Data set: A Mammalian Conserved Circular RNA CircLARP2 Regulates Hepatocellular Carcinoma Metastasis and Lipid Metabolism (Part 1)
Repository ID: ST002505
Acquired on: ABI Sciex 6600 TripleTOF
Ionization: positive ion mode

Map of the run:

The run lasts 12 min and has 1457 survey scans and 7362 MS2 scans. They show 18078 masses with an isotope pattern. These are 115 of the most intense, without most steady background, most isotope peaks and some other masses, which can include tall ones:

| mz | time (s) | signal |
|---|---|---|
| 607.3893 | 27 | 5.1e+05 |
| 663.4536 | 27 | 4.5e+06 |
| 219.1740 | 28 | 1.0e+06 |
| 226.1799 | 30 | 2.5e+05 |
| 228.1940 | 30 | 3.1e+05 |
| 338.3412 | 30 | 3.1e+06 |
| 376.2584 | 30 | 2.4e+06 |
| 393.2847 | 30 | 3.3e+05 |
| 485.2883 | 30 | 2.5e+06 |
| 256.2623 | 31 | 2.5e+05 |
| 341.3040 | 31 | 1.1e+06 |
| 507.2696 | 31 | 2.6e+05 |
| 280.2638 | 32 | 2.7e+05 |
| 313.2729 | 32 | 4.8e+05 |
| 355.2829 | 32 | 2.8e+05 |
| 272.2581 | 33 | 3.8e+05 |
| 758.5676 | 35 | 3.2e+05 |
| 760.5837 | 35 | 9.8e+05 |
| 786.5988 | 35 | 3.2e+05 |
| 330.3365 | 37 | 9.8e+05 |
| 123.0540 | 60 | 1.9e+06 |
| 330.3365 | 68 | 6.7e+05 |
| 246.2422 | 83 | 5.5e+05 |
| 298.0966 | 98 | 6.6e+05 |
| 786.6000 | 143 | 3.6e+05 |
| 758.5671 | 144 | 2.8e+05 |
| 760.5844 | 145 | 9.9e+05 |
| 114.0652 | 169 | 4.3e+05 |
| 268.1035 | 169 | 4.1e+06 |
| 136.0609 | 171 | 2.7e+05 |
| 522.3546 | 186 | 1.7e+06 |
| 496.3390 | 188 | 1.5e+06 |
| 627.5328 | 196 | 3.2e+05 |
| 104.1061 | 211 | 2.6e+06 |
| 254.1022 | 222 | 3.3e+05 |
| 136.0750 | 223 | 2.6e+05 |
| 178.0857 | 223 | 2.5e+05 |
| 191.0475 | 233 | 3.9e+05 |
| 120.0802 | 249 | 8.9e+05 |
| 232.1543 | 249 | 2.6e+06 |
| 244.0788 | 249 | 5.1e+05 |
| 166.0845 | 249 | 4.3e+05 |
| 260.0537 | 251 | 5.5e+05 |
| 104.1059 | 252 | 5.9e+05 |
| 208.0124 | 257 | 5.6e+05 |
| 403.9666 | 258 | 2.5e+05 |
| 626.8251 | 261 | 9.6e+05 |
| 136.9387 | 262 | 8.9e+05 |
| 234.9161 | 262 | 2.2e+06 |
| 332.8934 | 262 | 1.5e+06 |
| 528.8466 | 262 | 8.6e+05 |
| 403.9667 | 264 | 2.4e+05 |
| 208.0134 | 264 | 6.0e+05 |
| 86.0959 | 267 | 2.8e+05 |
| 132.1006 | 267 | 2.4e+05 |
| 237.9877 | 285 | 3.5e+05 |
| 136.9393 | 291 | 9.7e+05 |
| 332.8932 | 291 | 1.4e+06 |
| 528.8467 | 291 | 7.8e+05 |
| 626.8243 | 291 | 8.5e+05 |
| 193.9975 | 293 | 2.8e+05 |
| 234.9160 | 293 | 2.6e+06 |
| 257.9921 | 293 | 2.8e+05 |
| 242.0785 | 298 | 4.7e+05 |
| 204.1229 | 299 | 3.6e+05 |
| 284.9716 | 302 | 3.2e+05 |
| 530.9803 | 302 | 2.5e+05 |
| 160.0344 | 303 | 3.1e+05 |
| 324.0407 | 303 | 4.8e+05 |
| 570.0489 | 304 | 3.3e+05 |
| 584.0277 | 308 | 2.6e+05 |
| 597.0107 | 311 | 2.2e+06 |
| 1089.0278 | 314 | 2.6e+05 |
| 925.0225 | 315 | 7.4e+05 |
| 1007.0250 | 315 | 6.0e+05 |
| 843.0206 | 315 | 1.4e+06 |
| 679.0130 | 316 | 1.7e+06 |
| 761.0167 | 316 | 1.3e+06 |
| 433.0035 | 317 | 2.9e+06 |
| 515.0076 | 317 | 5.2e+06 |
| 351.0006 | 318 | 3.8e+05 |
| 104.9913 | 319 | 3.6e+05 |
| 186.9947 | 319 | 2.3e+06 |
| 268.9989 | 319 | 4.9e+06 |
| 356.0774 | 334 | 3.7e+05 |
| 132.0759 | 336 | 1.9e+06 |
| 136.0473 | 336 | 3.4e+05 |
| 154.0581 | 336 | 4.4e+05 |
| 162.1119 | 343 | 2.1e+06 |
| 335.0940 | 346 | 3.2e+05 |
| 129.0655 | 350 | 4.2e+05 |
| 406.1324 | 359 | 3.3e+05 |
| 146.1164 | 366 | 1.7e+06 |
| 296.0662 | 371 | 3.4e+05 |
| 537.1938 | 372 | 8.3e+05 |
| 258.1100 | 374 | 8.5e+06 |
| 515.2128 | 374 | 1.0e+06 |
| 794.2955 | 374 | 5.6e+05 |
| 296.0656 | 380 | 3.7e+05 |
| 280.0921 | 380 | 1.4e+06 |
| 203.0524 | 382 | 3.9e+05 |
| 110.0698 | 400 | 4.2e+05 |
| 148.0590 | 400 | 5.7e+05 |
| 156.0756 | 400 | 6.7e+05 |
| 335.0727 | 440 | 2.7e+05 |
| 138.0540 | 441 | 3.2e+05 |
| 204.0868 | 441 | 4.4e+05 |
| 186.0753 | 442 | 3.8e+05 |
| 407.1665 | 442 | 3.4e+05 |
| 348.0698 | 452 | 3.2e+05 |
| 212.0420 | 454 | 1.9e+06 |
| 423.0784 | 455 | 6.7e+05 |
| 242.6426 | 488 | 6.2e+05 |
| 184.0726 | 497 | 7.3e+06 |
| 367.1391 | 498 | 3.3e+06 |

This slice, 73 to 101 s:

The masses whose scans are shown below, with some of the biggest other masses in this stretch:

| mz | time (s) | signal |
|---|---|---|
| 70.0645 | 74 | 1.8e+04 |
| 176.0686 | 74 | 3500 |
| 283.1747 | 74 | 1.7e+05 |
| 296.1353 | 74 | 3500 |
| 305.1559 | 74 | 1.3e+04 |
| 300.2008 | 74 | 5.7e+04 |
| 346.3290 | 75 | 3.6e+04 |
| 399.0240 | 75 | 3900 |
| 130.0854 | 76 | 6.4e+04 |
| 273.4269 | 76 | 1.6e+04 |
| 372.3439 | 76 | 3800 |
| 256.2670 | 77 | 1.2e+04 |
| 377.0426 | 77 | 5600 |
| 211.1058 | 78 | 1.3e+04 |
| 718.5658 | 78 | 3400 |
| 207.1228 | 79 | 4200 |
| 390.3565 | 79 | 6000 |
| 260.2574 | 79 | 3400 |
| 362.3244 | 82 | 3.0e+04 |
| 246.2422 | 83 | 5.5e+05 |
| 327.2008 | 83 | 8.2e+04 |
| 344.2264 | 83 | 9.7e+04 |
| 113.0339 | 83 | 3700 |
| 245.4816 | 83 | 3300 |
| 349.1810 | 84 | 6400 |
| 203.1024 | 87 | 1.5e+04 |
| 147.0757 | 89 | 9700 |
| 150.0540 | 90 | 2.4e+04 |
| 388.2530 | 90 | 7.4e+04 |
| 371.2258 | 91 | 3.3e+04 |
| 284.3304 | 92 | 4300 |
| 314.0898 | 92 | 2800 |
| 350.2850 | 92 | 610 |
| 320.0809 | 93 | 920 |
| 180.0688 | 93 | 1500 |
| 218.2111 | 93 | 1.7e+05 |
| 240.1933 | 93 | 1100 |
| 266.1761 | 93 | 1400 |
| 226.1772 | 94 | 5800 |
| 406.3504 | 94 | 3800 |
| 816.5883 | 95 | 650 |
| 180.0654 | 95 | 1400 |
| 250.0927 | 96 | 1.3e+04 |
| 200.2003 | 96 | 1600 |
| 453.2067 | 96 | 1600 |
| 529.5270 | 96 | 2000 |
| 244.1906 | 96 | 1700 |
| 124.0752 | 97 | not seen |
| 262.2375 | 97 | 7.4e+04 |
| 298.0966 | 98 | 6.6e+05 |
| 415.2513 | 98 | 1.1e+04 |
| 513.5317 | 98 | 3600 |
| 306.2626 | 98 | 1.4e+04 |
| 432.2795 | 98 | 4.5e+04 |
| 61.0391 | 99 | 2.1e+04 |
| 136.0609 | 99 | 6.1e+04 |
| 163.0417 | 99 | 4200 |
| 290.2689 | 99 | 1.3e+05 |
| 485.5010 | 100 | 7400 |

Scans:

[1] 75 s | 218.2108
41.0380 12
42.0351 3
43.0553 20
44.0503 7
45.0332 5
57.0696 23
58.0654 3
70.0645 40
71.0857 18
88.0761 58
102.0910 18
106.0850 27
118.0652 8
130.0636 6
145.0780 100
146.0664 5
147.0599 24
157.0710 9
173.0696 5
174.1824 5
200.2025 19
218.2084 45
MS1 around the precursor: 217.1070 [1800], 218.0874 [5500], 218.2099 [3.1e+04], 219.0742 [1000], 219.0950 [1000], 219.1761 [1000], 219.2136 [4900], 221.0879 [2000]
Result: Likely formula C12H27NO2 ([M+H]+, ion C12H28NO2+). Class: Organonitrogen compounds.
Assigned peaks: m/z 200.2025 C12H26NO+ (loss of H2O); m/z 106.0850 C4H12NO2+ (loss of C8H16); m/z 102.0910 C5H12NO+ (loss of C7H16O); m/z 88.0761 C4H10NO+ (loss of C8H18O); m/z 71.0857 C5H11+ (loss of C7H17NO2); m/z 70.0645 C4H8N+; m/z 57.0696 C4H9+ (loss of C8H19NO2); m/z 45.0332 C2H5O+ (loss of C10H23NO); m/z 44.0503 C2H6N+ (loss of C10H22O2); m/z 43.0553 C3H7+ (loss of C9H21NO2); m/z 41.0380 C3H5+
Possible structures (probability): 0.48 2-[2-hydroxyethyl(octyl)amino]ethanol, CCCCCCCCN(CCO)CCO as [M+H]+; 0.07 Dodecanoic acid, CCCCCCCCCCCC(=O)O as [M+NH4]+; 0.45 other

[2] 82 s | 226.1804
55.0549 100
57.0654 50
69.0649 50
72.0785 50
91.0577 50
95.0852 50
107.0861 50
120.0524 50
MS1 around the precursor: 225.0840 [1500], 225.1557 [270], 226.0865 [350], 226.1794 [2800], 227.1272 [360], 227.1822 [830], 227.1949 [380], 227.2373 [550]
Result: Composition C13H24NO2+; not identified further. A better scan would help confirm this.

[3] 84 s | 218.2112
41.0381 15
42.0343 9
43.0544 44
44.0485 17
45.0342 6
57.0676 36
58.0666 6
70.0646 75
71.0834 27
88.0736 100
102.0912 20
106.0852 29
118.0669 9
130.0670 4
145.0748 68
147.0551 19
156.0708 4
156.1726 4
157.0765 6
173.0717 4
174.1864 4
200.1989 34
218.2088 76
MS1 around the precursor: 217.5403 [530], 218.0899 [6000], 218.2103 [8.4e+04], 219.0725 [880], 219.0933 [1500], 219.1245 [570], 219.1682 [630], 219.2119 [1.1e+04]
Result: Low-mass fragments fit 106.0852 C4H12NO2+, 58.0666 C3H8N+, 45.0342 C2H5O+, 44.0485 C2H6N+, 43.0544 C3H7+.

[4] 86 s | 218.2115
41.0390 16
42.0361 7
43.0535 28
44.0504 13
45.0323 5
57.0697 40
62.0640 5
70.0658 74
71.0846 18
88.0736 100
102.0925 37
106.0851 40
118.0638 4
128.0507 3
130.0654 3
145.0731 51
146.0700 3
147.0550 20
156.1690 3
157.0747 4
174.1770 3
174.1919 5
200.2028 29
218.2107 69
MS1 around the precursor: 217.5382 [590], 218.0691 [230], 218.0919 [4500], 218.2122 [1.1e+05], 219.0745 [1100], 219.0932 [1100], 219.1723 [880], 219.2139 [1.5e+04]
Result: Likely formula C12H27NO2 ([M+H]+, ion C12H28NO2+). Class: Organonitrogen compounds.
Assigned peaks: m/z 218.2107 C12H28NO2+ precursor; m/z 106.0851 C4H12NO2+ (loss of C8H16); m/z 102.0925 C5H12NO+ (loss of C7H16O); m/z 71.0846 C5H11+ (loss of C7H17NO2); m/z 70.0658 C4H8N+; m/z 57.0697 C4H9+ (loss of C8H19NO2); m/z 45.0323 C2H5O+ (loss of C10H23NO); m/z 44.0504 C2H6N+ (loss of C10H22O2); m/z 43.0535 C3H7+ (loss of C9H21NO2); m/z 41.0390 C3H5+
Possible structures (probability): 0.48 2-[2-hydroxyethyl(octyl)amino]ethanol, CCCCCCCCN(CCO)CCO as [M+H]+; 0.07 Dodecanoic acid, CCCCCCCCCCCC(=O)O as [M+NH4]+; 0.45 other

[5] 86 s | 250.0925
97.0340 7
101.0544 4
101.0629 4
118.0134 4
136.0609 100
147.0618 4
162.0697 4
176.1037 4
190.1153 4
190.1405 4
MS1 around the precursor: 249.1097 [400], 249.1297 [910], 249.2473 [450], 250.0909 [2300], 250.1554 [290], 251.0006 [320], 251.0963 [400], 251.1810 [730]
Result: Likely formula C10H11N5O3 ([M+H]+, ion C10H12N5O3+). A better scan would help confirm this.
Assigned peaks: m/z 136.0609 C5H6N5+ (loss of C5H6O3)
Possible structures for C10H11N5O3 [M+H]+ (probability): 0.09 Nc1ncnc2c1ncn2C1OC(CO)C=C1O; 0.05 Nc1ncnc2c1ncn2C1C=C(O)C(CO)O1 (in silico); 0.03 Nc1ncnc2c1ncn2C1OC(CO)C2OC21; 0.83 other

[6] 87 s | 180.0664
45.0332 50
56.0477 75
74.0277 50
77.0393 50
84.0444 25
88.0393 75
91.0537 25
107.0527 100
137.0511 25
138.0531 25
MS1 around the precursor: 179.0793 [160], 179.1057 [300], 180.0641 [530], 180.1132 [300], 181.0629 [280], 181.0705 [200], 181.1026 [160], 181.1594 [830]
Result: Low-mass fragments fit 88.0393 C3H6NO2+, 84.0444 C4H6NO+, 77.0393 C6H5+, 45.0332 C2H5O+. Possible markers: 84.0444 (glutamate or glutamine fragment). The spectrum may be mixed.

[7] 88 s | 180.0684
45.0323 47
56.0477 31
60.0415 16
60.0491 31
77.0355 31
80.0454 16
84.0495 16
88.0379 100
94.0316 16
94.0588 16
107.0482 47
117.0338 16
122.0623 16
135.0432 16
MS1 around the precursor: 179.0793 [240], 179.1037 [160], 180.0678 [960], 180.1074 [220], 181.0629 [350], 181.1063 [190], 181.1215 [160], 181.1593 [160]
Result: Low-mass fragments fit 88.0379 C3H6NO2+, 45.0323 C2H5O+.

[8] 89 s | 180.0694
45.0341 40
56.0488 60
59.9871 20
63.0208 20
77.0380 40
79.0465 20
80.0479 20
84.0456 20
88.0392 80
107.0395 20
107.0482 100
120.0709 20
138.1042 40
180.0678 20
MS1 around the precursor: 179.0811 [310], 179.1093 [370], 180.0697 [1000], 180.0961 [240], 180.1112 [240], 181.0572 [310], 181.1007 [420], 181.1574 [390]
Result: Low-mass fragments fit 88.0392 C3H6NO2+, 56.0488 C3H6N+, 45.0341 C2H5O+.

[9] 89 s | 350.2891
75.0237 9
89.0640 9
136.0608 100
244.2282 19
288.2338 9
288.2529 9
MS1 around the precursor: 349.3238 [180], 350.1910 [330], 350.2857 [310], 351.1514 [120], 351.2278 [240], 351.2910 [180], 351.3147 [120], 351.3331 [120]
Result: Unknown. The spectrum may be mixed.

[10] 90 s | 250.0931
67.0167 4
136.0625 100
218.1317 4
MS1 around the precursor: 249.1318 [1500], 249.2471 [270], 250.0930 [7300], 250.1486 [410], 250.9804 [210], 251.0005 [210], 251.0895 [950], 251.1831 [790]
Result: Likely formula C10H11N5O3 ([M+H]+, ion C10H12N5O3+).
Assigned peaks: m/z 136.0625 C5H6N5+ (loss of C5H6O3); m/z 67.0167 C4H3O+ (loss of C6H9N5O2)
Possible structures for C10H11N5O3 [M+H]+ (probability): 0.12 Nc1ncnc2c1ncn2C1C=C(O)C(CO)O1 (in silico); 0.08 Nc1ncnc2c1ncn2C1OC(CO)C=C1O; 0.04 Nc1ncnc2c1ncn2C1OC(CO)C2OC21; 0.76 other

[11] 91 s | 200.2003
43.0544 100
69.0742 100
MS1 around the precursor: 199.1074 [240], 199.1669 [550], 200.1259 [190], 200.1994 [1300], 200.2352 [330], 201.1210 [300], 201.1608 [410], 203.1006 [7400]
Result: This mass peaks at the same time as that of scan 1, and together they fit one molecule, C12H27NO2, as [M+H]+ there and [M+H-H2O]+ here. That would make the ion C12H26NO+.
Assigned peaks: m/z 43.0544 C3H7+ (loss of C9H19NO)

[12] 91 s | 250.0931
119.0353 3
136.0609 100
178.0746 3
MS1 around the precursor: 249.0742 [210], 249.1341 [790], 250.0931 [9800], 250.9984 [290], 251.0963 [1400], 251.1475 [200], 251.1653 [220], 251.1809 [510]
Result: Composition C10H12N5O3+; not identified further.
Assigned peaks: m/z 136.0609 C5H6N5+ (loss of C5H6O3)

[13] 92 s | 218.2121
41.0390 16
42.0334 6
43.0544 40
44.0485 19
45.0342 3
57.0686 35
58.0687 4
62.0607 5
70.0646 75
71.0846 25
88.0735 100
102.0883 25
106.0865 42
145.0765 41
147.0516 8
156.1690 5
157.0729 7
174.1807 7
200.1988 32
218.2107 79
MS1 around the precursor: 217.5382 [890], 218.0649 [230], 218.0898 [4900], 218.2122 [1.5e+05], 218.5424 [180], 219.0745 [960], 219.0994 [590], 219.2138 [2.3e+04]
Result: Composition C12H28NO2+; not identified further. Class: Organonitrogen compounds.
Assigned peaks: m/z 218.2107 C12H28NO2+ precursor; m/z 200.1988 C12H26NO+ (loss of H2O); m/z 106.0865 C4H12NO2+ (loss of C8H16); m/z 71.0846 C5H11+ (loss of C7H17NO2); m/z 70.0646 C4H8N+; m/z 62.0607 C2H8NO+ (loss of C10H20O); m/z 57.0686 C4H9+ (loss of C8H19NO2); m/z 44.0485 C2H6N+ (loss of C10H22O2); m/z 43.0544 C3H7+ (loss of C9H21NO2); m/z 42.0334 C2H4N+; m/z 41.0390 C3H5+

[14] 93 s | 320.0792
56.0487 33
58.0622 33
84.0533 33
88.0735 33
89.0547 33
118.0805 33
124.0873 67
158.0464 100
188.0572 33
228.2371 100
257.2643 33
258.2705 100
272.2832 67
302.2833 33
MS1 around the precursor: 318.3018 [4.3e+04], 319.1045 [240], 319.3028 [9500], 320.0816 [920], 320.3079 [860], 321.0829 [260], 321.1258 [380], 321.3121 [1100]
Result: Composition C11H15N5NaO3S+; not identified further. Another ion of the same compound would help confirm this. The spectrum may be mixed.

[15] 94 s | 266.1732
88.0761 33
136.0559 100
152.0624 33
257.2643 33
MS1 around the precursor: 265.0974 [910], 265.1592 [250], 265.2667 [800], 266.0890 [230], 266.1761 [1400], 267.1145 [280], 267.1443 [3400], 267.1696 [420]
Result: Tentative composition C13H25NNaO3+. Another ion of the same compound would help confirm this. Some main peaks are unassigned, so the spectrum may be mixed.

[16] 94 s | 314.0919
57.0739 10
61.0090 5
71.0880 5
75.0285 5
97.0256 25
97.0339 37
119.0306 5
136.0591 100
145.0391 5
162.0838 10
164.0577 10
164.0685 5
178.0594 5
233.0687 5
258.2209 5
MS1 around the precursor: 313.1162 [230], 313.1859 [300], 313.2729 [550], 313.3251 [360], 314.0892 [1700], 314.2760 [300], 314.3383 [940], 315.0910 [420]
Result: Tentatively 5'-Deoxy-5'-(methylsulfinyl)adenosine, C[S+]([O-])CC1OC(n2cnc3c(N)ncnc32)C(O)C1O (C11H15N5O4S, [M+H]+). Class: 5'-deoxyribonucleosides. The spectrum may be mixed.
Assigned peaks: m/z 178.0594 C8H8N3O2+ (loss of C3H8N2O2S); m/z 145.0391 C8H5N2O+ (loss of C3H11N3O3S); m/z 61.0090 C2H5S+
Possible structures for C11H15N5O4S [M+H]+ (probability): 0.66 5'-Deoxy-5'-(methylsulfinyl)adenosine, C[S+]([O-])CC1OC(n2cnc3c(N)ncnc32)C(O)C1O; 0.34 other

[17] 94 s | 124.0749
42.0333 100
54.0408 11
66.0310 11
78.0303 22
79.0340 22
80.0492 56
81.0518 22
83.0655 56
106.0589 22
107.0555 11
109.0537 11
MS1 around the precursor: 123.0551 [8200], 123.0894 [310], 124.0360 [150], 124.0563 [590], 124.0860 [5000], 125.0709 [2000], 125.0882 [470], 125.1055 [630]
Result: Tentative composition C7H10NO+.

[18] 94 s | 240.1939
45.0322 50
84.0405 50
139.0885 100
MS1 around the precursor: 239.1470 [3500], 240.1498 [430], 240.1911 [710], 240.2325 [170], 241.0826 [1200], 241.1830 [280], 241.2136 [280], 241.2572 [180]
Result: This mass peaks at the same time as that of scan 1, and together they fit one molecule, C12H27NO2, as [M+H]+ there and [M+Na]+ here. So this ion is probably C12H27NNaO2+.
Assigned peaks: m/z 84.0405 C2H7NNaO+ (loss of C10H20O); m/z 45.0322 C2H5O+ (loss of C10H22NNaO)

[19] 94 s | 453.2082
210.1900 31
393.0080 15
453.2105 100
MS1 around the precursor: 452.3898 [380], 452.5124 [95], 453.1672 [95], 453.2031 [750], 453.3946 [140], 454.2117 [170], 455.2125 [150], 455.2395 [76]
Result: Tentative composition C18H38KO10+. Another ion of the same compound would help confirm this.

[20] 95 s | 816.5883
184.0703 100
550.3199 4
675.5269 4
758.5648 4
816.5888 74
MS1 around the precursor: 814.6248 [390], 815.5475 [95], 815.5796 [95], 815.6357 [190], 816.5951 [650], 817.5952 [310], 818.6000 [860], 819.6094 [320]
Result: Tentative composition C48H83NO7P+. A better scan would help confirm this.

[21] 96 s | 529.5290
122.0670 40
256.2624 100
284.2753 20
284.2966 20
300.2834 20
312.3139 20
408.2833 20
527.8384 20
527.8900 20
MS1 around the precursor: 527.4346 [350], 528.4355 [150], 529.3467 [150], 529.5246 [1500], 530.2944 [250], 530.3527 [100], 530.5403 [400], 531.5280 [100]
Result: Tentative formulas, best first: C32H69N2O3+, score 0.29.

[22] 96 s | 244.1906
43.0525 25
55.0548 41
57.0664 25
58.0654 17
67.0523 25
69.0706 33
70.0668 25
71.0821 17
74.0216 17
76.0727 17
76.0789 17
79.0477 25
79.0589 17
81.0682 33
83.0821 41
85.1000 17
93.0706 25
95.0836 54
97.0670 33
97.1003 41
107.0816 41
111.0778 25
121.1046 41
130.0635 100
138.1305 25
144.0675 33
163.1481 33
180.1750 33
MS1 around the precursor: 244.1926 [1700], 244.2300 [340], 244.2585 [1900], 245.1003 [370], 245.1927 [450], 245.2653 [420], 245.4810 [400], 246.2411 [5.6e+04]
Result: Tentative composition C13H26NO3+. Some main peaks are unassigned, so the spectrum may be mixed. The spectrum may be mixed.

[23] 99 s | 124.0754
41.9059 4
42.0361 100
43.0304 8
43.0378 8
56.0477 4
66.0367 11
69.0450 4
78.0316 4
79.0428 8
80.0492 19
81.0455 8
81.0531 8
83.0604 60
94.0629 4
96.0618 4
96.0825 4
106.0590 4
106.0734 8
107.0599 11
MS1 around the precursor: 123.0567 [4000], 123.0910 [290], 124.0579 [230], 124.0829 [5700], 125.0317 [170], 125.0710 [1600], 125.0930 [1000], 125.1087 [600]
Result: Tentative composition C7H10NO+. A better scan would help confirm this. Some main peaks are unassigned, so the spectrum may be mixed.

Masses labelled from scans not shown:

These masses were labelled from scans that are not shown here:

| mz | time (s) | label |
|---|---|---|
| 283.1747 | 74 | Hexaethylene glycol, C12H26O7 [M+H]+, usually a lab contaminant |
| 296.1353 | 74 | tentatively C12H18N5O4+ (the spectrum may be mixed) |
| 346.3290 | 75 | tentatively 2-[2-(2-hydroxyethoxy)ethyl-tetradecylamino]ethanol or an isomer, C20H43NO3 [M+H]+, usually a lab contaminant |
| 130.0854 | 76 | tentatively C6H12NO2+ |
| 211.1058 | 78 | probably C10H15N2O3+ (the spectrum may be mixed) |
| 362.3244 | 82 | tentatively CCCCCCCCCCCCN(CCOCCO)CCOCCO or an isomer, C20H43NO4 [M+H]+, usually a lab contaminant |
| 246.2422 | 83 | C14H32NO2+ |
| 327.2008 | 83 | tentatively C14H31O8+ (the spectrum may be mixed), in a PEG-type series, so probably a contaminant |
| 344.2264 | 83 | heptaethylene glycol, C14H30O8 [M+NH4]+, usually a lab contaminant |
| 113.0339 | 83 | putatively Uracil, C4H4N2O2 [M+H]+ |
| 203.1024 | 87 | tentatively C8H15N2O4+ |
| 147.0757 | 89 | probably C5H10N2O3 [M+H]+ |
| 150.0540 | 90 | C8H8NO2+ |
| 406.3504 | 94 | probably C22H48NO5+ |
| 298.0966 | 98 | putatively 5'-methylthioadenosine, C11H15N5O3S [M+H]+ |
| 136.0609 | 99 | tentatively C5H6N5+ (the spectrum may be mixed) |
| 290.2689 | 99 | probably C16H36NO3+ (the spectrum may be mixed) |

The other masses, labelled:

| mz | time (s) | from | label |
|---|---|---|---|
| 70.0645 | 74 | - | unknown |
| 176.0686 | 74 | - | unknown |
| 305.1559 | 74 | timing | probably [M+Na]+ of the molecule that gives 283.1747 (Hexaethylene glycol), usually a lab contaminant |
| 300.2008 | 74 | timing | probably [M+NH4]+ of the molecule that gives 283.1747 (Hexaethylene glycol), usually a lab contaminant |
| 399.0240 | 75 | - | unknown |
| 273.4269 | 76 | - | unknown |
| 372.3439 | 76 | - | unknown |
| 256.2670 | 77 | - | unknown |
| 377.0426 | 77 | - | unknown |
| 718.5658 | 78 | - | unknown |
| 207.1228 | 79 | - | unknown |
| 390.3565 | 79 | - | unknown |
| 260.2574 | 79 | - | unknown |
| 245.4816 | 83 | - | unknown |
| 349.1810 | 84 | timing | probably [M+Na]+ of the molecule that gives 344.2264 (heptaethylene glycol), usually a lab contaminant |
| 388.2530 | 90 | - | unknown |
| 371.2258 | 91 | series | probably a PEG-type polymer or detergent, in a series with steps of C2H4O |
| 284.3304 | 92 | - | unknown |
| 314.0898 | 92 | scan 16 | tentatively 5'-Deoxy-5'-(methylsulfinyl)adenosine, C11H15N5O4S [M+H]+ (the spectrum may be mixed) |
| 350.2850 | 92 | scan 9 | unknown |
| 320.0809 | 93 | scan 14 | probably C11H15N5NaO3S+ (the spectrum may be mixed) |
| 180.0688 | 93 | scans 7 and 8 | unknown |
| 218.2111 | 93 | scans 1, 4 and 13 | probably C12H27NO2 [M+H]+ |
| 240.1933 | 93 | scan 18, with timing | probably [M+Na]+ of the molecule that gives 218.2111 (C12H27NO2) |
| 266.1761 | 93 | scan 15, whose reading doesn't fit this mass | unknown |
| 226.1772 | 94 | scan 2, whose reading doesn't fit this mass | unknown |
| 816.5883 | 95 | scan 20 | tentatively C48H83NO7P+ |
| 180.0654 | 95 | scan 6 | unknown |
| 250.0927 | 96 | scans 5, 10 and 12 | probably C10H11N5O3 [M+H]+ |
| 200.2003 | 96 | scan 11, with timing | probably [M+H-H2O]+ of the molecule that gives 218.2111 (C12H27NO2) |
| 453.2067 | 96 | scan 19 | tentatively C18H38KO10+, which with 415.2513 and 432.2795 fits [M+K]+ of C18H38O10 |
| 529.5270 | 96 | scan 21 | unknown |
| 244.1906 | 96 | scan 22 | tentatively C13H26NO3+ (the spectrum may be mixed) |
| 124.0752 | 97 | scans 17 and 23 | tentatively C7H10NO+ (not in the survey scan, so doubtful) |
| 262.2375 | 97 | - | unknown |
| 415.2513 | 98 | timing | probably [M+H]+ of the molecule that gives 453.2067 (tentatively C18H38O10) |
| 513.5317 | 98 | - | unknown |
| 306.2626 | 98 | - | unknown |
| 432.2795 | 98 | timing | probably [M+NH4]+ of the molecule that gives 453.2067 (tentatively C18H38O10) |
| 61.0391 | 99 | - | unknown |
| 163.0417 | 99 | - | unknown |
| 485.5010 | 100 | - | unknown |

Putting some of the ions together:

- At 74 s, 3 masses probably come from one molecule, Hexaethylene glycol (C12H26O7), usually a lab contaminant: 283.1747 [M+H]+, 305.1559 [M+Na]+ and 300.2008 [M+NH4]+.
- At 83 s, 2 masses probably come from one molecule, heptaethylene glycol (C14H30O8), usually a lab contaminant: 344.2264 [M+NH4]+ and 349.1810 [M+Na]+.
- At 93 s, 3 masses probably come from one molecule, C12H27NO2: 218.2111 [M+H]+, 240.1933 [M+Na]+ and 200.2003 [M+H-H2O]+.
- At 96 s, 3 masses probably come from one molecule, C18H38O10: 453.2067 [M+K]+, 415.2513 [M+H]+ and 432.2795 [M+NH4]+.